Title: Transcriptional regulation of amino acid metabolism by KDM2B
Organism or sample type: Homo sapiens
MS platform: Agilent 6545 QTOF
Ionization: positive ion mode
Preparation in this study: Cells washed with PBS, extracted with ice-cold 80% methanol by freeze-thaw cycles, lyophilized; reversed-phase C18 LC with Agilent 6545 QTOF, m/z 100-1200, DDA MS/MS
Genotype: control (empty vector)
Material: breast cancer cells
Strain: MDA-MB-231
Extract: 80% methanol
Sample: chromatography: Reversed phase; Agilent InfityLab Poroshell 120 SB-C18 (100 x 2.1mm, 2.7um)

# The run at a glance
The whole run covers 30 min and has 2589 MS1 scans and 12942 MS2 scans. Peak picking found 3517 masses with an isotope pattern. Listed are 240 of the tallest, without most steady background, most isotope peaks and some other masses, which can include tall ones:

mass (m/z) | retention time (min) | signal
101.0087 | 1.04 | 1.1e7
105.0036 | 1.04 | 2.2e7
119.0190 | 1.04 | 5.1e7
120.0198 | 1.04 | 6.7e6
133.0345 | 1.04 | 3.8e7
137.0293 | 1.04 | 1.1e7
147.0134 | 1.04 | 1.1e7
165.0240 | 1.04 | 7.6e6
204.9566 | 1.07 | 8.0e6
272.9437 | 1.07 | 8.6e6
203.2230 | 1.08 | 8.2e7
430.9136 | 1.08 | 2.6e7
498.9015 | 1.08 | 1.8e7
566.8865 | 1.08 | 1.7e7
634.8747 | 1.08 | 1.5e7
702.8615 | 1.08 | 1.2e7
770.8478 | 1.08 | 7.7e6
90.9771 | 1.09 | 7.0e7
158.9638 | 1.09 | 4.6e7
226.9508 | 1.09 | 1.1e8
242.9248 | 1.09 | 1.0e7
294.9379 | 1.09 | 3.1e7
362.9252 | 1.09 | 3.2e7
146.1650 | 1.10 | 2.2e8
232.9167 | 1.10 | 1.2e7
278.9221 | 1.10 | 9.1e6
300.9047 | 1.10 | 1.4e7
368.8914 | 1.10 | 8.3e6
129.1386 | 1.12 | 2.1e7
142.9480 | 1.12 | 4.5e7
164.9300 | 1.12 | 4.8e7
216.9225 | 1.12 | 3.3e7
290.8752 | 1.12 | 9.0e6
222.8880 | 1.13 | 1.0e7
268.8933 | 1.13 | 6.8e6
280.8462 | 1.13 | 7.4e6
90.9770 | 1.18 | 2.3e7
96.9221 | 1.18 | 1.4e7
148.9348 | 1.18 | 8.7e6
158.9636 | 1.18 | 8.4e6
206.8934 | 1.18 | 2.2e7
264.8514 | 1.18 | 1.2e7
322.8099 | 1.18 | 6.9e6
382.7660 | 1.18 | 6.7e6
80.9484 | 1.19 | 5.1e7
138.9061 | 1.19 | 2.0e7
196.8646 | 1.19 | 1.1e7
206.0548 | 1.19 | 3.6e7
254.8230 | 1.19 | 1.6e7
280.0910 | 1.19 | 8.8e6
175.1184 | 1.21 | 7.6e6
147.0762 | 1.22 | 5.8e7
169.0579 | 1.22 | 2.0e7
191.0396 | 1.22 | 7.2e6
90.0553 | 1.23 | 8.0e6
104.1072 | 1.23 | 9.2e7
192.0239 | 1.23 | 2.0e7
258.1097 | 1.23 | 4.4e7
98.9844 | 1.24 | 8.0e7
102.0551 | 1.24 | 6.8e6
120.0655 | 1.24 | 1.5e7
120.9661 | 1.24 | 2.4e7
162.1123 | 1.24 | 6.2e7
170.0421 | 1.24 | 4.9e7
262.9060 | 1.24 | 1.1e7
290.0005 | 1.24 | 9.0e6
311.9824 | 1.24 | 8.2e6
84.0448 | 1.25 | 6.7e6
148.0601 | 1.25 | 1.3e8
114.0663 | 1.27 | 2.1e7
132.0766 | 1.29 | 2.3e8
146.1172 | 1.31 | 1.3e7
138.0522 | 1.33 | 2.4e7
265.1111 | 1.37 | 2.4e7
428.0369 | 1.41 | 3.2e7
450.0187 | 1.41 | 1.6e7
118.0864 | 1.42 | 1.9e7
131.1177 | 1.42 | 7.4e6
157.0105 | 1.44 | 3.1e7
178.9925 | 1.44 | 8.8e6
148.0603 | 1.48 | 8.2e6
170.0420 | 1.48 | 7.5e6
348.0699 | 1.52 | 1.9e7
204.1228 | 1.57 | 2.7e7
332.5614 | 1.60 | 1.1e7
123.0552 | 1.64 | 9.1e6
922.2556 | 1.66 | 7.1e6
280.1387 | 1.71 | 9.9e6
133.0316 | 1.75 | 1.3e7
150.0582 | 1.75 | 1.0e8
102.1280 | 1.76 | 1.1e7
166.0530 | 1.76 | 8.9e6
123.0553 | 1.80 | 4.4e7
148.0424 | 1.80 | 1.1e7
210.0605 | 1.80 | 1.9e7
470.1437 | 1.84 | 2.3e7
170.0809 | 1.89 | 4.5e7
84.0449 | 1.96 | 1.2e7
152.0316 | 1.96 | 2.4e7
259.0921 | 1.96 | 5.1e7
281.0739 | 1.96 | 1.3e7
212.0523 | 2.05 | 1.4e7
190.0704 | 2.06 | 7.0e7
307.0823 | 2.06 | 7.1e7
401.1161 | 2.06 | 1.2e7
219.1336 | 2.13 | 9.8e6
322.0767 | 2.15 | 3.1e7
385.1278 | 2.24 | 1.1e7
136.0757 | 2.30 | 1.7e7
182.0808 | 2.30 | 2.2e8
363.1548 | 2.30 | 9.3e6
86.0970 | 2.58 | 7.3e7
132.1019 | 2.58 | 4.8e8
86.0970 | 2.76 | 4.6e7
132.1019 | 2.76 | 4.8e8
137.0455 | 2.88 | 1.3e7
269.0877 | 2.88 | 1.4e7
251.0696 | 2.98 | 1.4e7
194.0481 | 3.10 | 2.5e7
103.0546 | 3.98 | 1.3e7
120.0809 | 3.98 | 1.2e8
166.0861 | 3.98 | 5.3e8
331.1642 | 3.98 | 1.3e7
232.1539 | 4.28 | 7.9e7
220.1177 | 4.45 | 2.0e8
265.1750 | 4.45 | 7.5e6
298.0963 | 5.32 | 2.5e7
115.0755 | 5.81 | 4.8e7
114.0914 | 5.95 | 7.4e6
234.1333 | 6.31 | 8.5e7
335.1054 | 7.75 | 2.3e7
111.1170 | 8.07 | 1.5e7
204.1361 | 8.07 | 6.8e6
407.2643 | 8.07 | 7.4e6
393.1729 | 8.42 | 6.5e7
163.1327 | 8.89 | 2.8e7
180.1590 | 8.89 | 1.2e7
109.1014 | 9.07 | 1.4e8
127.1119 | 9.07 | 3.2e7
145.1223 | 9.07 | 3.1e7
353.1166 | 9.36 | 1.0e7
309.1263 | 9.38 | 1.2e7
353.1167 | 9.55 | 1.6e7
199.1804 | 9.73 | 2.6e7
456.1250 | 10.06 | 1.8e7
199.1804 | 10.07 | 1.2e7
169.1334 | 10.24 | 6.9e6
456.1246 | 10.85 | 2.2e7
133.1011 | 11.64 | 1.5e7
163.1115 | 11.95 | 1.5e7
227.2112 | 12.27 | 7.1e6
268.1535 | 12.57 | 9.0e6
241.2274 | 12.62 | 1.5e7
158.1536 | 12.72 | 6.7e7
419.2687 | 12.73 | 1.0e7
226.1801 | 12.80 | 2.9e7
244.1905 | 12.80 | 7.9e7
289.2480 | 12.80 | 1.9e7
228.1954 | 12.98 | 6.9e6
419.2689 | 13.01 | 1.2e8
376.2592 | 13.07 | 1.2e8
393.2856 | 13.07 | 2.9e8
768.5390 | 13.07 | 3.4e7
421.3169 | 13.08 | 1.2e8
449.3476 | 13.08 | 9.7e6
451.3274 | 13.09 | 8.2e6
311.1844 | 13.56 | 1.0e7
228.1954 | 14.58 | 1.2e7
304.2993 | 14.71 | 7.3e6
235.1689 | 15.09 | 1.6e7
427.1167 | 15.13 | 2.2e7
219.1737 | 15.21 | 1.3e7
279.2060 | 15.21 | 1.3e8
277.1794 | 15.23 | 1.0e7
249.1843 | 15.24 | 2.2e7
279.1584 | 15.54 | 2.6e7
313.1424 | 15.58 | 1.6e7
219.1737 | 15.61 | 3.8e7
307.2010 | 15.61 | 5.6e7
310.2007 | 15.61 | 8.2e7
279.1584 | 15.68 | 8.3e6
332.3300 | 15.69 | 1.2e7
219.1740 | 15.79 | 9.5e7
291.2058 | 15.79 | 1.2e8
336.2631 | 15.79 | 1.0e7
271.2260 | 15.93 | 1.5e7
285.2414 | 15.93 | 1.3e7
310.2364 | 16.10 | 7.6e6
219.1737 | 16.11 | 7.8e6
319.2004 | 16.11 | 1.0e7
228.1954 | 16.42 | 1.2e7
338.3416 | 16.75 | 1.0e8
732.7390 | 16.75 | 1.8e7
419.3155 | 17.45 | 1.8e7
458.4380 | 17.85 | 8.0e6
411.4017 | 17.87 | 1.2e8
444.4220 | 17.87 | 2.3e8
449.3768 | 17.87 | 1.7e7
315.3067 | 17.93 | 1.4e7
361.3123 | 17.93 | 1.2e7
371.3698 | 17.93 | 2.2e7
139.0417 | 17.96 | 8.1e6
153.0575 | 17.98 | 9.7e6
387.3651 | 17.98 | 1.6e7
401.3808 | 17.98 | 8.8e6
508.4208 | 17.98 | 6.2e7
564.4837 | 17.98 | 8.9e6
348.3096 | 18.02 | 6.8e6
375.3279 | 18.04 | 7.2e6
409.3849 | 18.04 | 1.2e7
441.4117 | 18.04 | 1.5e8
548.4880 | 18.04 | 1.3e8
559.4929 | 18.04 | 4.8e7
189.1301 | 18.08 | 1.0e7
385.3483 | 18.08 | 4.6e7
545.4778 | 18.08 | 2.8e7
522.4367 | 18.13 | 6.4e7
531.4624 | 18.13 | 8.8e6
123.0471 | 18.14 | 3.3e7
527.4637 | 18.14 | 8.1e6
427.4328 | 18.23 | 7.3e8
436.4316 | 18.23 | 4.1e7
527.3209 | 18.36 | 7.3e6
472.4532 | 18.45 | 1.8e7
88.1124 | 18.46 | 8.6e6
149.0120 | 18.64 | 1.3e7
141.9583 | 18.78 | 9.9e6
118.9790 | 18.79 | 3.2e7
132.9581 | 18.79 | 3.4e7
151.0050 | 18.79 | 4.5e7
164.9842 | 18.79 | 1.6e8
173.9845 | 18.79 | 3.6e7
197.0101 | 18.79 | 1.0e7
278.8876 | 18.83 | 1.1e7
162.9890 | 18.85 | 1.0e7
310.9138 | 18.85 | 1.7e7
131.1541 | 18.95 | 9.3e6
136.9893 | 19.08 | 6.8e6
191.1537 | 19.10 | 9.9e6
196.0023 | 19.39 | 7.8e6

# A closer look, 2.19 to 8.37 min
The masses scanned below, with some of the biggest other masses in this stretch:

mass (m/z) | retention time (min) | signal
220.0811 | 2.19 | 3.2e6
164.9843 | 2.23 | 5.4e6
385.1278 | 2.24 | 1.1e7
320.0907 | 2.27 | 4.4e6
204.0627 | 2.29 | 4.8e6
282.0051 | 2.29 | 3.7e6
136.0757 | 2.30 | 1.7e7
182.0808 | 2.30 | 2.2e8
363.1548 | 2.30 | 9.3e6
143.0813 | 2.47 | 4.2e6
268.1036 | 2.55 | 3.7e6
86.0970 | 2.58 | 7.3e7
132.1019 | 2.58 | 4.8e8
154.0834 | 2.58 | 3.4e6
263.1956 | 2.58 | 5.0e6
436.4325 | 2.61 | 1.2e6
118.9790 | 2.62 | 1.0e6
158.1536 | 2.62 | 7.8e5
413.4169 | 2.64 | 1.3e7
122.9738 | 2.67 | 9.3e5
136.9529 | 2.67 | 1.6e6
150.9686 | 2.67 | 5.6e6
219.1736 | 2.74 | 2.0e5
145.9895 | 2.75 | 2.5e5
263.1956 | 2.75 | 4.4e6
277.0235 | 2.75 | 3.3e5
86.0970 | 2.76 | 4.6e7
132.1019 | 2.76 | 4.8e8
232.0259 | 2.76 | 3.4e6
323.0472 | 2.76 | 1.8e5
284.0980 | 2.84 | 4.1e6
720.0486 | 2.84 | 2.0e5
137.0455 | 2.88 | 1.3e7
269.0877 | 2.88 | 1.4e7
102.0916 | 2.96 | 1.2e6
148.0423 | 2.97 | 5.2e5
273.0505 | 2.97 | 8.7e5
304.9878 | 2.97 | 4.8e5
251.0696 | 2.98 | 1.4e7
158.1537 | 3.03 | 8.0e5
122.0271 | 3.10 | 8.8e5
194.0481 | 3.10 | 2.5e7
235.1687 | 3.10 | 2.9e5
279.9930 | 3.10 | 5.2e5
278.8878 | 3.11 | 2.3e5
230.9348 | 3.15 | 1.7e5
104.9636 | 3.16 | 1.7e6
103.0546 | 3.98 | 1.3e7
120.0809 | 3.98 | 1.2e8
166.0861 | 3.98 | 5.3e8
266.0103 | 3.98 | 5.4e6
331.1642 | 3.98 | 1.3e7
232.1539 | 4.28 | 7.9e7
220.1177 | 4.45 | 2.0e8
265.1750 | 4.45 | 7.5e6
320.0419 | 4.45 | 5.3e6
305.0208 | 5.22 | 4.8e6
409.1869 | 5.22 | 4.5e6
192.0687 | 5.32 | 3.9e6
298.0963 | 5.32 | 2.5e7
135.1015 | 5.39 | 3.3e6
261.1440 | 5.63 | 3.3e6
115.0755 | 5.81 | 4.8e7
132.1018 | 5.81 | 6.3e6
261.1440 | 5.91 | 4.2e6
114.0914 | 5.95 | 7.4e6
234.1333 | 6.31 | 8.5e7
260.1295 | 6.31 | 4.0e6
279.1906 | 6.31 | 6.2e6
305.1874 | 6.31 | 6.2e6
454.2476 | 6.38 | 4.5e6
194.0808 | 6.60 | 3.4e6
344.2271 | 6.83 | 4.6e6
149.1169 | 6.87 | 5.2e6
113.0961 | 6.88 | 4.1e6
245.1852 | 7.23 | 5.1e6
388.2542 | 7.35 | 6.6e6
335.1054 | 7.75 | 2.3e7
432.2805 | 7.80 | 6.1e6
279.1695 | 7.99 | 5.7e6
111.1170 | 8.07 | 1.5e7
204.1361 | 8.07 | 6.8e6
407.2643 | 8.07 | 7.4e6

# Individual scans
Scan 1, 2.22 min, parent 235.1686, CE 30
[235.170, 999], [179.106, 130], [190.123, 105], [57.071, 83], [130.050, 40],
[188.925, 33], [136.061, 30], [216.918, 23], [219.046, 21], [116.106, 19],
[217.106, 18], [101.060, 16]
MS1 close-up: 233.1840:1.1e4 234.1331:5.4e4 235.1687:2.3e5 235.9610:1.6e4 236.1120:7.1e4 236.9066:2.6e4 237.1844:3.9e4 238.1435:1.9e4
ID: Ion formula probably C15H23O2+.

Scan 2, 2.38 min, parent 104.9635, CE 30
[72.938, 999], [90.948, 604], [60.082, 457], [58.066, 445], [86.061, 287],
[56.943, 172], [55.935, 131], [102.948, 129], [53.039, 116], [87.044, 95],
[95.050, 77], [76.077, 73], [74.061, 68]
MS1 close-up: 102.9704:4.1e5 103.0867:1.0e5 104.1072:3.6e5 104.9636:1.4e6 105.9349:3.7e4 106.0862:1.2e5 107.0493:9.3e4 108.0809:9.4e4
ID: Likely iron adduct ion: FeCH5O2+. Confidence 0.97.

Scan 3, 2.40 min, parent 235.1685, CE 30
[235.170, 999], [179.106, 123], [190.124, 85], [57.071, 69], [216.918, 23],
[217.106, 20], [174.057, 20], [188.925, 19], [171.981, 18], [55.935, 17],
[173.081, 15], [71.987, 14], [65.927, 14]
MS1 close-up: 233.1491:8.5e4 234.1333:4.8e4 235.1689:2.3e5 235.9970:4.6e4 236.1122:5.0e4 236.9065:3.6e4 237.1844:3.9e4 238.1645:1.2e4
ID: Composition C15H23O2+; not identified further. A better scan would help confirm this.

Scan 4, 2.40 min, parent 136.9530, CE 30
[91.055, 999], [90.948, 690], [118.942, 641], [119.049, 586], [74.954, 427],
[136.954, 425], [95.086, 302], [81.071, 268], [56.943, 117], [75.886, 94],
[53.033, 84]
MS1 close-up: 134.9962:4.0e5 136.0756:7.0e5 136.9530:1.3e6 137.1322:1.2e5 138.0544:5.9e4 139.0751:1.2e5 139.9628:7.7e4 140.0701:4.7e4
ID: Likely iron adduct ion: FeCH5O4+. Confidence 0.95.

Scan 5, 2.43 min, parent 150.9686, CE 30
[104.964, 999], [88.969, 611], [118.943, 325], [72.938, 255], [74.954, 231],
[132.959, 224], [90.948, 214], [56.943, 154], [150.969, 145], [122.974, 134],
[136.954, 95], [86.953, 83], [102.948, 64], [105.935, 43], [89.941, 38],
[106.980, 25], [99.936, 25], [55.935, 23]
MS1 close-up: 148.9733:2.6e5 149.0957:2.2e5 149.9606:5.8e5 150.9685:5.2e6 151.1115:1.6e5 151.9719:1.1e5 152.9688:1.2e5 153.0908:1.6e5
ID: Likely inorganic or metal-containing ion. Confidence 0.80.

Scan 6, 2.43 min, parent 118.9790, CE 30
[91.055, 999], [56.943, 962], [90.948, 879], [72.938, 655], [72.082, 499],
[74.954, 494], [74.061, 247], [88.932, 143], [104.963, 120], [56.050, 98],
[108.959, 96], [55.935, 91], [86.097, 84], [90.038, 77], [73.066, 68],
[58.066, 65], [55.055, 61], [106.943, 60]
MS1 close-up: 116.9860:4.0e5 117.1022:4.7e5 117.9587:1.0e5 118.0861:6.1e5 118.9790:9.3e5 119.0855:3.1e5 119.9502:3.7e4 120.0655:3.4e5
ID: Likely inorganic or metal-containing ion. Confidence 0.80.

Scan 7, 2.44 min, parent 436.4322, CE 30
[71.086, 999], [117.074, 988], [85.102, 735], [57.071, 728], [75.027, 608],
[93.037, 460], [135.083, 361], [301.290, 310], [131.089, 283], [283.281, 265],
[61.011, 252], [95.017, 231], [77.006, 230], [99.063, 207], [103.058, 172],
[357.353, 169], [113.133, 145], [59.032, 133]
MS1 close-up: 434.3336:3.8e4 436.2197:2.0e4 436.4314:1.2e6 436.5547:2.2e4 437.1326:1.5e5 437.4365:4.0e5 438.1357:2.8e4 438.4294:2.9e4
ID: By mass alone: 113.133 C8H17+, 85.102 C6H13+, 71.086 C5H11+.

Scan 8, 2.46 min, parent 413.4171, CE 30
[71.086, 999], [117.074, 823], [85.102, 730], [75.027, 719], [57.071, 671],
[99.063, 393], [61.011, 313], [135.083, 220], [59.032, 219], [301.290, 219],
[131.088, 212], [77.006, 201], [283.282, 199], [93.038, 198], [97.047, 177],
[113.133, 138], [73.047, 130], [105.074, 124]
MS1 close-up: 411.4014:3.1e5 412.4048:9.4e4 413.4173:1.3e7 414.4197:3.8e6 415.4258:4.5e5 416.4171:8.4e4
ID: By mass alone: 113.133 C8H17+, 85.102 C6H13+.

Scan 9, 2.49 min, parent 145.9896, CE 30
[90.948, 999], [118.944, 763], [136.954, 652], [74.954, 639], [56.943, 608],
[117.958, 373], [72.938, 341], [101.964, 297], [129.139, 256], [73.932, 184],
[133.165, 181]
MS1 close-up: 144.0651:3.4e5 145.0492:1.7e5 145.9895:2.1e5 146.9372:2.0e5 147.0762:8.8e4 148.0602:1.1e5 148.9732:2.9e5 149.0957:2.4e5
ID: Likely inorganic or metal-containing ion. Confidence 0.80.

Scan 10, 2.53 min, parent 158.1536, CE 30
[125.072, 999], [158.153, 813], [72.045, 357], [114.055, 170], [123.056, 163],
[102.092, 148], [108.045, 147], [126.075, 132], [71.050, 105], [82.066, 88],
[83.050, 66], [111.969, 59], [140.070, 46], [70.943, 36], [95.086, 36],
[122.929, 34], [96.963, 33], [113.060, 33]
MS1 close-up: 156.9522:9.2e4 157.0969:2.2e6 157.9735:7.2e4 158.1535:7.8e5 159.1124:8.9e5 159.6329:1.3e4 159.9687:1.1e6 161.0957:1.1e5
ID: Likely formula C9H19NO ([M+H]+, ion C9H20NO+). Some main peaks are unassigned, so the spectrum may be mixed.

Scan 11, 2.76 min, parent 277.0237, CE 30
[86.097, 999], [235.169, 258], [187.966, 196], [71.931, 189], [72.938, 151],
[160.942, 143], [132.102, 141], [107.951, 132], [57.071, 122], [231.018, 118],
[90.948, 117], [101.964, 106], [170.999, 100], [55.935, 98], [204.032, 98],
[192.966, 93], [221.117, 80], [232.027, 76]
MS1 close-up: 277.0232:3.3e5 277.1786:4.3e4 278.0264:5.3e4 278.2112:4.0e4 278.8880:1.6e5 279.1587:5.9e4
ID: Likely iron adduct ion: FeC9H14N2O3Na+. Confidence 0.88.

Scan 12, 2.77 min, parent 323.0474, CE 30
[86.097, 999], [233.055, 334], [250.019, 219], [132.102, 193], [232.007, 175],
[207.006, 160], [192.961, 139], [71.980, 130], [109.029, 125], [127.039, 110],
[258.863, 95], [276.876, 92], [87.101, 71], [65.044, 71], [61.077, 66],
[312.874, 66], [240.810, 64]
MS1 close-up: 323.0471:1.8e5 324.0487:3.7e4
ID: By mass alone: 127.039 C6H7O3+, 109.029 C6H5O2+, 86.097 C5H12N+. Possible markers: 86.097 (leucine or isoleucine immonium).

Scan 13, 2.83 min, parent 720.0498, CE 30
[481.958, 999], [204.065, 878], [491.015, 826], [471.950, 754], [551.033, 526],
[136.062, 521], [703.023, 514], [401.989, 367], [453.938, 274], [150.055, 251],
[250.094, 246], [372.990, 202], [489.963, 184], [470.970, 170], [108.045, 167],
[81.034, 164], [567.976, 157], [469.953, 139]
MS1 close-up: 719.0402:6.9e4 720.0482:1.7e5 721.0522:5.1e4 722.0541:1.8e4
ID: By mass alone: 136.062 C5H6N5+, 108.045 C6H6NO+, 81.034 C5H5O+. Possible markers: 136.062 (protonated adenine).

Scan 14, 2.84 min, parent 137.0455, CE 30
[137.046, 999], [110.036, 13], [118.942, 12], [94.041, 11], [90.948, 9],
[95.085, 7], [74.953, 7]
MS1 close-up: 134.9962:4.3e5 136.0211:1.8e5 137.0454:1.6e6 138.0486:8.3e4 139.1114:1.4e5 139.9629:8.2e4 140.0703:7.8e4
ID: Composition C5H5N4O+; not identified further. Possibly formed in the source.

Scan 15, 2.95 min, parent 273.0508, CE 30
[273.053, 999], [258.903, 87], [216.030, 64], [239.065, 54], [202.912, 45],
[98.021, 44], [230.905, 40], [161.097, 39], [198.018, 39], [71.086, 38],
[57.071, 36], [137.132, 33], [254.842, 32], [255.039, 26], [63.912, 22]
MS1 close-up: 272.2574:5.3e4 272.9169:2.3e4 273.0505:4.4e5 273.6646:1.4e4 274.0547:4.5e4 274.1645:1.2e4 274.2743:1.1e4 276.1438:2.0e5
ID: Composition C8H14N2NaO5S+; not identified further. This ion alone may not settle the call.

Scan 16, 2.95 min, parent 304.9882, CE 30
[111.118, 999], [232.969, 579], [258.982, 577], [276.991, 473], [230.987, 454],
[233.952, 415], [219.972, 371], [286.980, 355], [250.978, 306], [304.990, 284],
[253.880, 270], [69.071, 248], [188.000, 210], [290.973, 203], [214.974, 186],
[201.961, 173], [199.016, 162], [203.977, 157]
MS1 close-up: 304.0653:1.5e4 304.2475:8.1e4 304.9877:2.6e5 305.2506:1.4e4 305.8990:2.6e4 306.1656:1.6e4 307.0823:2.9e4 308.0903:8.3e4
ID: Likely inorganic or metal-containing ion. Confidence 0.65.

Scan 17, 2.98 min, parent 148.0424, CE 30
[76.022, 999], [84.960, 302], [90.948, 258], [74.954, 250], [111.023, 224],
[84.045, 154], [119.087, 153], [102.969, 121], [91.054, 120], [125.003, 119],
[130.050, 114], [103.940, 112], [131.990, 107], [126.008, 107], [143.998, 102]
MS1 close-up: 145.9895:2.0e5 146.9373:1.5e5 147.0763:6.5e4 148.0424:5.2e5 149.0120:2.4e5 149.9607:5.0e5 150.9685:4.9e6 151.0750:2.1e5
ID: Ion formula probably C5H10NO2S+. Possibly formed in the source. Some main peaks are unassigned, so the spectrum may be mixed.

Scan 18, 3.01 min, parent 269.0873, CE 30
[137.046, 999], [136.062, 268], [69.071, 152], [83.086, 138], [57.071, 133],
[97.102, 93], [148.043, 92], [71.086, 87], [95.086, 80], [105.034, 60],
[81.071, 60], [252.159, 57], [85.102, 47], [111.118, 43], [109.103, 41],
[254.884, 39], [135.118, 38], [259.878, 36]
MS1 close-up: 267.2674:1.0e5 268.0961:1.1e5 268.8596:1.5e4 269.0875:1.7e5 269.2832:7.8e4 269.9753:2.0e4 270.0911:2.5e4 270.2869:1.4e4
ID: Likely formula C10H12N4O5 ([M+H]+, ion C10H13N4O5+). Confidence 0.96.
Peak assignments: 137.046 = C5H5N4O+; 109.103 = C8H13+; 105.034 = C7H5O+; 97.102 = C7H13+; 95.086 = C7H11+; 83.086 = C6H11+; 81.071 = C6H9+; 69.071 = C5H9+; 57.071 = C4H9+
Structure candidates for C10H12N4O5 [M+H]+, most likely first: 0.40 Inosine, O=c1nc[nH]c2c1ncn2C1OC(CO)C(O)C1O; 0.14 Allopurinol riboside, OCC1OC(n2ncc3c(O)ncnc32)C(O)C1O; 0.46 none of these

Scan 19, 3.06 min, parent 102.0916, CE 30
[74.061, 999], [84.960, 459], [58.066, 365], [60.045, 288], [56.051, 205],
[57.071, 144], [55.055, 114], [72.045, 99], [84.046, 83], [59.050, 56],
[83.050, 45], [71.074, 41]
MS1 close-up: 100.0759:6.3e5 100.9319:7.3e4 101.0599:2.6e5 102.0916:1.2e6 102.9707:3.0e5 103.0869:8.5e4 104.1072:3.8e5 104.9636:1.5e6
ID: Composition C5H12NO+; not identified further. Confidence 0.99.
Peak assignments: 74.061 = C3H8NO+ (C2H4 lost); 72.045 = C3H6NO+ (C2H6 lost); 60.045 = C2H6NO+ (C3H6 lost); 59.050 = C3H7O+ (C2H5N lost); 58.066 = C3H8N+ (C2H4O lost); 57.071 = C4H9+ (CH3NO lost); 56.051 = C3H6N+ (C2H6O lost); 55.055 = C4H7+ (CH5NO lost)

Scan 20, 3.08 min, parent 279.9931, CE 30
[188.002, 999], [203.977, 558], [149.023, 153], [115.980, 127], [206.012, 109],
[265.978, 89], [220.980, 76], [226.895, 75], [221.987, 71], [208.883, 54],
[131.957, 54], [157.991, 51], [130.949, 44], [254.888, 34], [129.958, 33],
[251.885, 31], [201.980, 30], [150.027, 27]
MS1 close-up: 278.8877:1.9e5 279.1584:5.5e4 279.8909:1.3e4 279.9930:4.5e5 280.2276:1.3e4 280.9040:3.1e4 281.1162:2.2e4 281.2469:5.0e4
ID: Likely inorganic or metal-containing ion. Confidence 0.65.

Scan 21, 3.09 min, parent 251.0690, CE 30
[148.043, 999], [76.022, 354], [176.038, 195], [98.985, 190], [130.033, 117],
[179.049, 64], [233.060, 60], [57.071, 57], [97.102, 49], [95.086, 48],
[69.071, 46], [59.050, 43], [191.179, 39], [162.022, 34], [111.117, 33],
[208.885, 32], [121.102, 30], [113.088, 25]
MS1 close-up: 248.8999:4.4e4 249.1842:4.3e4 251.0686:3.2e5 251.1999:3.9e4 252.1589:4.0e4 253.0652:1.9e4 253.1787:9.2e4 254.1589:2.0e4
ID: Likely formula C8H14N2O5S ([M+H]+, ion C8H15N2O5S+). Confidence 0.98.
Peak assignments: 233.060 = C8H13N2O4S+ (H2O lost); 179.049 = C5H11N2O3S+ (C3H4O2 lost); 176.038 = C6H10NO3S+ (C2H5NO2 lost); 148.043 = C5H10NO2S+; 130.033 = C5H8NOS+; 97.102 = C7H13+; 95.086 = C7H11+; 76.022 = C2H6NS+; 69.071 = C5H9+; 59.050 = C3H7O+; 57.071 = C4H9+
Structure candidates for C8H14N2O5S [M+H]+, most likely first: 0.21 CC(O)C(=O)NC(CS)C(=O)NCC(=O)O (in silico); 0.79 none of these

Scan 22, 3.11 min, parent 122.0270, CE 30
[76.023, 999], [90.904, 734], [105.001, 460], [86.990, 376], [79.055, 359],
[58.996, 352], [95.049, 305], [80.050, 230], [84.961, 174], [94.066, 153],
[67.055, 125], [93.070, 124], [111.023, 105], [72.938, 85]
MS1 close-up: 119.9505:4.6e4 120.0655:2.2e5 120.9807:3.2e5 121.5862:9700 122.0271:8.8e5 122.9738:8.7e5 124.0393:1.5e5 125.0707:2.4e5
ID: Tentatively Cysteine, NC(CS)C(=O)O (C3H7NO2S, [M+H]+).

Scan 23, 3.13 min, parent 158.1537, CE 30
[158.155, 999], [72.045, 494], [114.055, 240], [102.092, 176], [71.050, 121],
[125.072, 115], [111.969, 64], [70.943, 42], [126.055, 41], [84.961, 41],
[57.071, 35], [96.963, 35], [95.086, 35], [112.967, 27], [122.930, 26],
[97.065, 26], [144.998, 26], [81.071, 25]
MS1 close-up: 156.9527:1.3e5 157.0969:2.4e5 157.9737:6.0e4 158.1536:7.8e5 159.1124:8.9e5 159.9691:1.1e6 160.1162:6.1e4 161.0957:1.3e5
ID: Likely formula C9H19NO ([M+H]+, ion C9H20NO+). Confidence 0.92.
Peak assignments: 158.155 = C9H20NO+ precursor; 102.092 = C5H12NO+ (C4H8 lost); 95.086 = C7H11+; 81.071 = C6H9+; 72.045 = C3H6NO+ (C6H14 lost); 71.050 = C4H7O+ (C5H13N lost); 57.071 = C4H9+

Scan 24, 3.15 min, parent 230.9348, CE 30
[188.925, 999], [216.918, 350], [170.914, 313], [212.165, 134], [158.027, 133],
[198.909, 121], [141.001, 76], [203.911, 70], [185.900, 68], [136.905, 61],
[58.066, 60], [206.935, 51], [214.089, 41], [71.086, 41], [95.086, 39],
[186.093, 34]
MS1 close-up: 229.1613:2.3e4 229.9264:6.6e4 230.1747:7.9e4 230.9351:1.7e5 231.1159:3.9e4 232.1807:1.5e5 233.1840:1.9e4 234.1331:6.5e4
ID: Likely inorganic or metal-containing ion. Confidence 0.80.

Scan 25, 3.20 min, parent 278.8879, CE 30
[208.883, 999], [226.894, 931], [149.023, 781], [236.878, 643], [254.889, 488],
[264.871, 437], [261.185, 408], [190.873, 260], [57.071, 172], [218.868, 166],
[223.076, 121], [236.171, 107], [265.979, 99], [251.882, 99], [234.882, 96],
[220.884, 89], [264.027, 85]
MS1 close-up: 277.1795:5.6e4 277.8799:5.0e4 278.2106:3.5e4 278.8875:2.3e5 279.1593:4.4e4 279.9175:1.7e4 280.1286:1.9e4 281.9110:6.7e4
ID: Likely inorganic or metal-containing ion. Confidence 0.80.

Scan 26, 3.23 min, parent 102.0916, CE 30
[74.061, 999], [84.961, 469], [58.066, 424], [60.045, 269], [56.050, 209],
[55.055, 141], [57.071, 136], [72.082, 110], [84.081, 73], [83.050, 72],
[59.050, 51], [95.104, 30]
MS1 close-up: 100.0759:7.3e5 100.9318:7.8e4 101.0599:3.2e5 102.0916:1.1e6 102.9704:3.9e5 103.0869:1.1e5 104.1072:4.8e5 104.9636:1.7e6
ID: Composition C5H12NO+; not identified further. Confidence 0.99.
Peak assignments: 84.081 = C5H10N+ (H2O lost); 74.061 = C3H8NO+ (C2H4 lost); 72.082 = C4H10N+ (CH2O lost); 60.045 = C2H6NO+ (C3H6 lost); 59.050 = C3H7O+ (C2H5N lost); 58.066 = C3H8N+ (C2H4O lost); 57.071 = C4H9+ (CH3NO lost); 56.050 = C3H6N+ (C2H6O lost); 55.055 = C4H7+ (CH5NO lost)

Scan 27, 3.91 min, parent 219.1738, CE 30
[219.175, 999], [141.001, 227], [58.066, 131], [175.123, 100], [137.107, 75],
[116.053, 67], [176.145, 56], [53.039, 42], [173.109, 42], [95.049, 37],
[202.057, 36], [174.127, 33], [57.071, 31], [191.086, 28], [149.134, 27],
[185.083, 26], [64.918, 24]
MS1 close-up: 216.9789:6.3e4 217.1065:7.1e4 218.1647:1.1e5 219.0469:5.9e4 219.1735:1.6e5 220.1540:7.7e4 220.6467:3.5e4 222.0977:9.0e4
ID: Ion formula probably C15H23O+. This spectrum alone may not be enough to confirm it.

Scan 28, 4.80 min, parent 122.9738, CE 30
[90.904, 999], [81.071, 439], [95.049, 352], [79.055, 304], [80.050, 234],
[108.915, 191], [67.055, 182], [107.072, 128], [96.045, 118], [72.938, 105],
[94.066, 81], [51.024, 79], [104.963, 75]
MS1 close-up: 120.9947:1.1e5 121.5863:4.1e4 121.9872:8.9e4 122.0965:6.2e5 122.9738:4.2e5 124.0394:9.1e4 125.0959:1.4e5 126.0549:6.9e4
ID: Unassigned.

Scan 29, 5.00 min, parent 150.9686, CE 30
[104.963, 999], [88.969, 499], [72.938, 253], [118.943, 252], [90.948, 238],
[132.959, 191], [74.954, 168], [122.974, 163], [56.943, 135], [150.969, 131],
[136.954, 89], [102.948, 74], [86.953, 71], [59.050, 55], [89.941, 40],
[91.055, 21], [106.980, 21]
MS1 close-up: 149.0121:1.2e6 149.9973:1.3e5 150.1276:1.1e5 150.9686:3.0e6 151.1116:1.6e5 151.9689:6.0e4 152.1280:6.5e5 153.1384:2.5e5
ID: Likely inorganic or metal-containing ion. Confidence 0.80.

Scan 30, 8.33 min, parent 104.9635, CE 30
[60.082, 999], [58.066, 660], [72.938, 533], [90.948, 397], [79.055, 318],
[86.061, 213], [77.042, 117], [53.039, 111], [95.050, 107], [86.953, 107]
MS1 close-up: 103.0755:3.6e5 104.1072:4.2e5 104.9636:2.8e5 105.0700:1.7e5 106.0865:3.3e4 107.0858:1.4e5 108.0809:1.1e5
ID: Likely iron adduct ion: FeCH5O2+. Confidence 0.97.

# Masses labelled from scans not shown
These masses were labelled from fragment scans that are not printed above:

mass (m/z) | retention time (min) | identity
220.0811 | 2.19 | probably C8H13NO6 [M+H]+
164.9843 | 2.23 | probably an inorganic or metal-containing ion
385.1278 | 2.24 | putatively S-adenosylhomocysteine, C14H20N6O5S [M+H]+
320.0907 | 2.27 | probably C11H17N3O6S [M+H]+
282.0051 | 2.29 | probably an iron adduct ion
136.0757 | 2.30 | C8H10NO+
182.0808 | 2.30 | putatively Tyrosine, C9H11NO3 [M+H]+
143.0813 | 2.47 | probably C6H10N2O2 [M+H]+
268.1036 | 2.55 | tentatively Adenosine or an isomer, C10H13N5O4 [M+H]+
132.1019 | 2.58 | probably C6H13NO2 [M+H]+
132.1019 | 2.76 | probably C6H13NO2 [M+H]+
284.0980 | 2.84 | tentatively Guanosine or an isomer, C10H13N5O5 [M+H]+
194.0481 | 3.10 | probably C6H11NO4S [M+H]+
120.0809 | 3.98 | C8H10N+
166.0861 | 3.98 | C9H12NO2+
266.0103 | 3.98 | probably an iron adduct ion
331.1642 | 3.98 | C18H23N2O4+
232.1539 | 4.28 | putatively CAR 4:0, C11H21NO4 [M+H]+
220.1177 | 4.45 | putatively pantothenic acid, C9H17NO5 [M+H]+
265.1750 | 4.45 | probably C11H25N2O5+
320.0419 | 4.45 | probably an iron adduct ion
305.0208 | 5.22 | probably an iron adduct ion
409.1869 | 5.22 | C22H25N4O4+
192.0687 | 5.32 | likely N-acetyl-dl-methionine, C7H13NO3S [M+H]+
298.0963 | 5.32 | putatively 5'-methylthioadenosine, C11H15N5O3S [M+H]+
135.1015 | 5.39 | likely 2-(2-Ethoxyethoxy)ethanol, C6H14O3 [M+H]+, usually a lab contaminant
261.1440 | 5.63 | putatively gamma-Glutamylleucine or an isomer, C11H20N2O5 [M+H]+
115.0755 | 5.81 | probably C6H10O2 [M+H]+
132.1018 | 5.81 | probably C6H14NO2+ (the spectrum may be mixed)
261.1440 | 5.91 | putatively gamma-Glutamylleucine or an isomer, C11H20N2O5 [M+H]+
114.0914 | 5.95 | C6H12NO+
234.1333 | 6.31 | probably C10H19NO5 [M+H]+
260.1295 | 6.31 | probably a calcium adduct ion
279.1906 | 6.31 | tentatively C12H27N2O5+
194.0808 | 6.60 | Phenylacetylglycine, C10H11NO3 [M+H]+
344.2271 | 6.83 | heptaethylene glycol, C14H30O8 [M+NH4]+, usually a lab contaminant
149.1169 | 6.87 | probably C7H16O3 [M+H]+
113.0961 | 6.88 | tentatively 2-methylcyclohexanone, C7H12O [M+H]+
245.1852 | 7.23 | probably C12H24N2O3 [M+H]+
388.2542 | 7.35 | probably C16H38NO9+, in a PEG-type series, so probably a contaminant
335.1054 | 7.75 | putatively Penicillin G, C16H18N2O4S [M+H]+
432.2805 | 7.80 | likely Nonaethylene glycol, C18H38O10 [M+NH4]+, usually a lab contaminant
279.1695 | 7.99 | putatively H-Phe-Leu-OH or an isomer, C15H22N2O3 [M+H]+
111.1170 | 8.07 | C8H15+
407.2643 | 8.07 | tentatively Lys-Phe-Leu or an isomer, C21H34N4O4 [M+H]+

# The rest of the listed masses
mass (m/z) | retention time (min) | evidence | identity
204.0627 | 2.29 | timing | probably [M+Na]+ of the molecule that gives 182.0808 (putatively Tyrosine)
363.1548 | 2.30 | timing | probably [2M+H]+ of the molecule that gives 182.0808 (putatively Tyrosine)
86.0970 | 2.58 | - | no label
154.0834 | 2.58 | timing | probably [M+Na]+ of the molecule that gives 132.1019 (C6H13NO2)
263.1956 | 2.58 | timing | probably [2M+H]+ of the molecule that gives 132.1019 (C6H13NO2)
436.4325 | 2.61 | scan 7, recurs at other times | no label (perhaps background, or a peak's tail)
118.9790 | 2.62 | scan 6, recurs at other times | probably an inorganic or metal-containing ion (perhaps background, or a peak's tail)
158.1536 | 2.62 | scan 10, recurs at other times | probably C9H19NO [M+H]+ (the spectrum may be mixed) (perhaps background, or a peak's tail)
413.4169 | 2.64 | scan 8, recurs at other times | no label (perhaps background, or a peak's tail)
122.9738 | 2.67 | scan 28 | no label
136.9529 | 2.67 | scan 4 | probably an iron adduct ion
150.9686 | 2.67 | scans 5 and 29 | probably an inorganic or metal-containing ion
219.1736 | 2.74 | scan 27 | tentatively C15H23O+
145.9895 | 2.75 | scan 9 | probably an inorganic or metal-containing ion
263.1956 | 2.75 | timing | probably [2M+H]+ of the molecule that gives 132.1019 (C6H13NO2)
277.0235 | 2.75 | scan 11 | probably an iron adduct ion
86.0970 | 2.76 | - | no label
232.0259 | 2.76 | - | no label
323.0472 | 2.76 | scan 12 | no label
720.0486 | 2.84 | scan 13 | no label
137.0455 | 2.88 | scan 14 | probably C5H5N4O+
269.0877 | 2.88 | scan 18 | probably C10H12N4O5 [M+H]+
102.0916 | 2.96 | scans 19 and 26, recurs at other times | C5H12NO+ (perhaps background, or a peak's tail)
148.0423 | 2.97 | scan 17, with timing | C5H10NO2S+, probably an in-source fragment of the molecule that gives 251.0696 (C8H14N2O5S)
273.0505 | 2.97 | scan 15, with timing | probably [M+Na]+ of the molecule that gives 251.0696 (C8H14N2O5S)
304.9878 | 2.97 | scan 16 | probably an inorganic or metal-containing ion
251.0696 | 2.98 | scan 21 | probably C8H14N2O5S [M+H]+
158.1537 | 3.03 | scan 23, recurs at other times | probably C9H19NO [M+H]+ (perhaps background, or a peak's tail)
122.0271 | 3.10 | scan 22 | tentatively Cysteine, C3H7NO2S [M+H]+
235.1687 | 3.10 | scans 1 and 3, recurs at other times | tentatively C15H23O2+ (perhaps background, or a peak's tail)
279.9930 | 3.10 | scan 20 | probably an inorganic or metal-containing ion
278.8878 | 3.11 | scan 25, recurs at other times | probably an inorganic or metal-containing ion (perhaps background, or a peak's tail)
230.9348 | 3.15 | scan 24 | probably an inorganic or metal-containing ion
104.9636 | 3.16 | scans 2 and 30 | probably an iron adduct ion
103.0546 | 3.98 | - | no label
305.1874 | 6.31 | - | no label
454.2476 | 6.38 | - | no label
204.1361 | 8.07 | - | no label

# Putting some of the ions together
- At 2.30 min, 3 masses probably come from one molecule, putatively Tyrosine (C9H11NO3): 182.0808 [M+H]+, 204.0627 [M+Na]+ and 363.1548 [2M+H]+.
- At 2.58 min, 3 masses probably come from one molecule, C6H13NO2: 132.1019 [M+H]+, 154.0834 [M+Na]+ and 263.1956 [2M+H]+.
- At 2.76 min, 2 masses probably come from one molecule, C6H13NO2: 132.1019 [M+H]+ and 263.1956 [2M+H]+.
- At 2.98 min, 3 masses probably come from one molecule, C8H14N2O5S: 251.0696 [M+H]+, 273.0505 [M+Na]+ and 148.0423 fragment.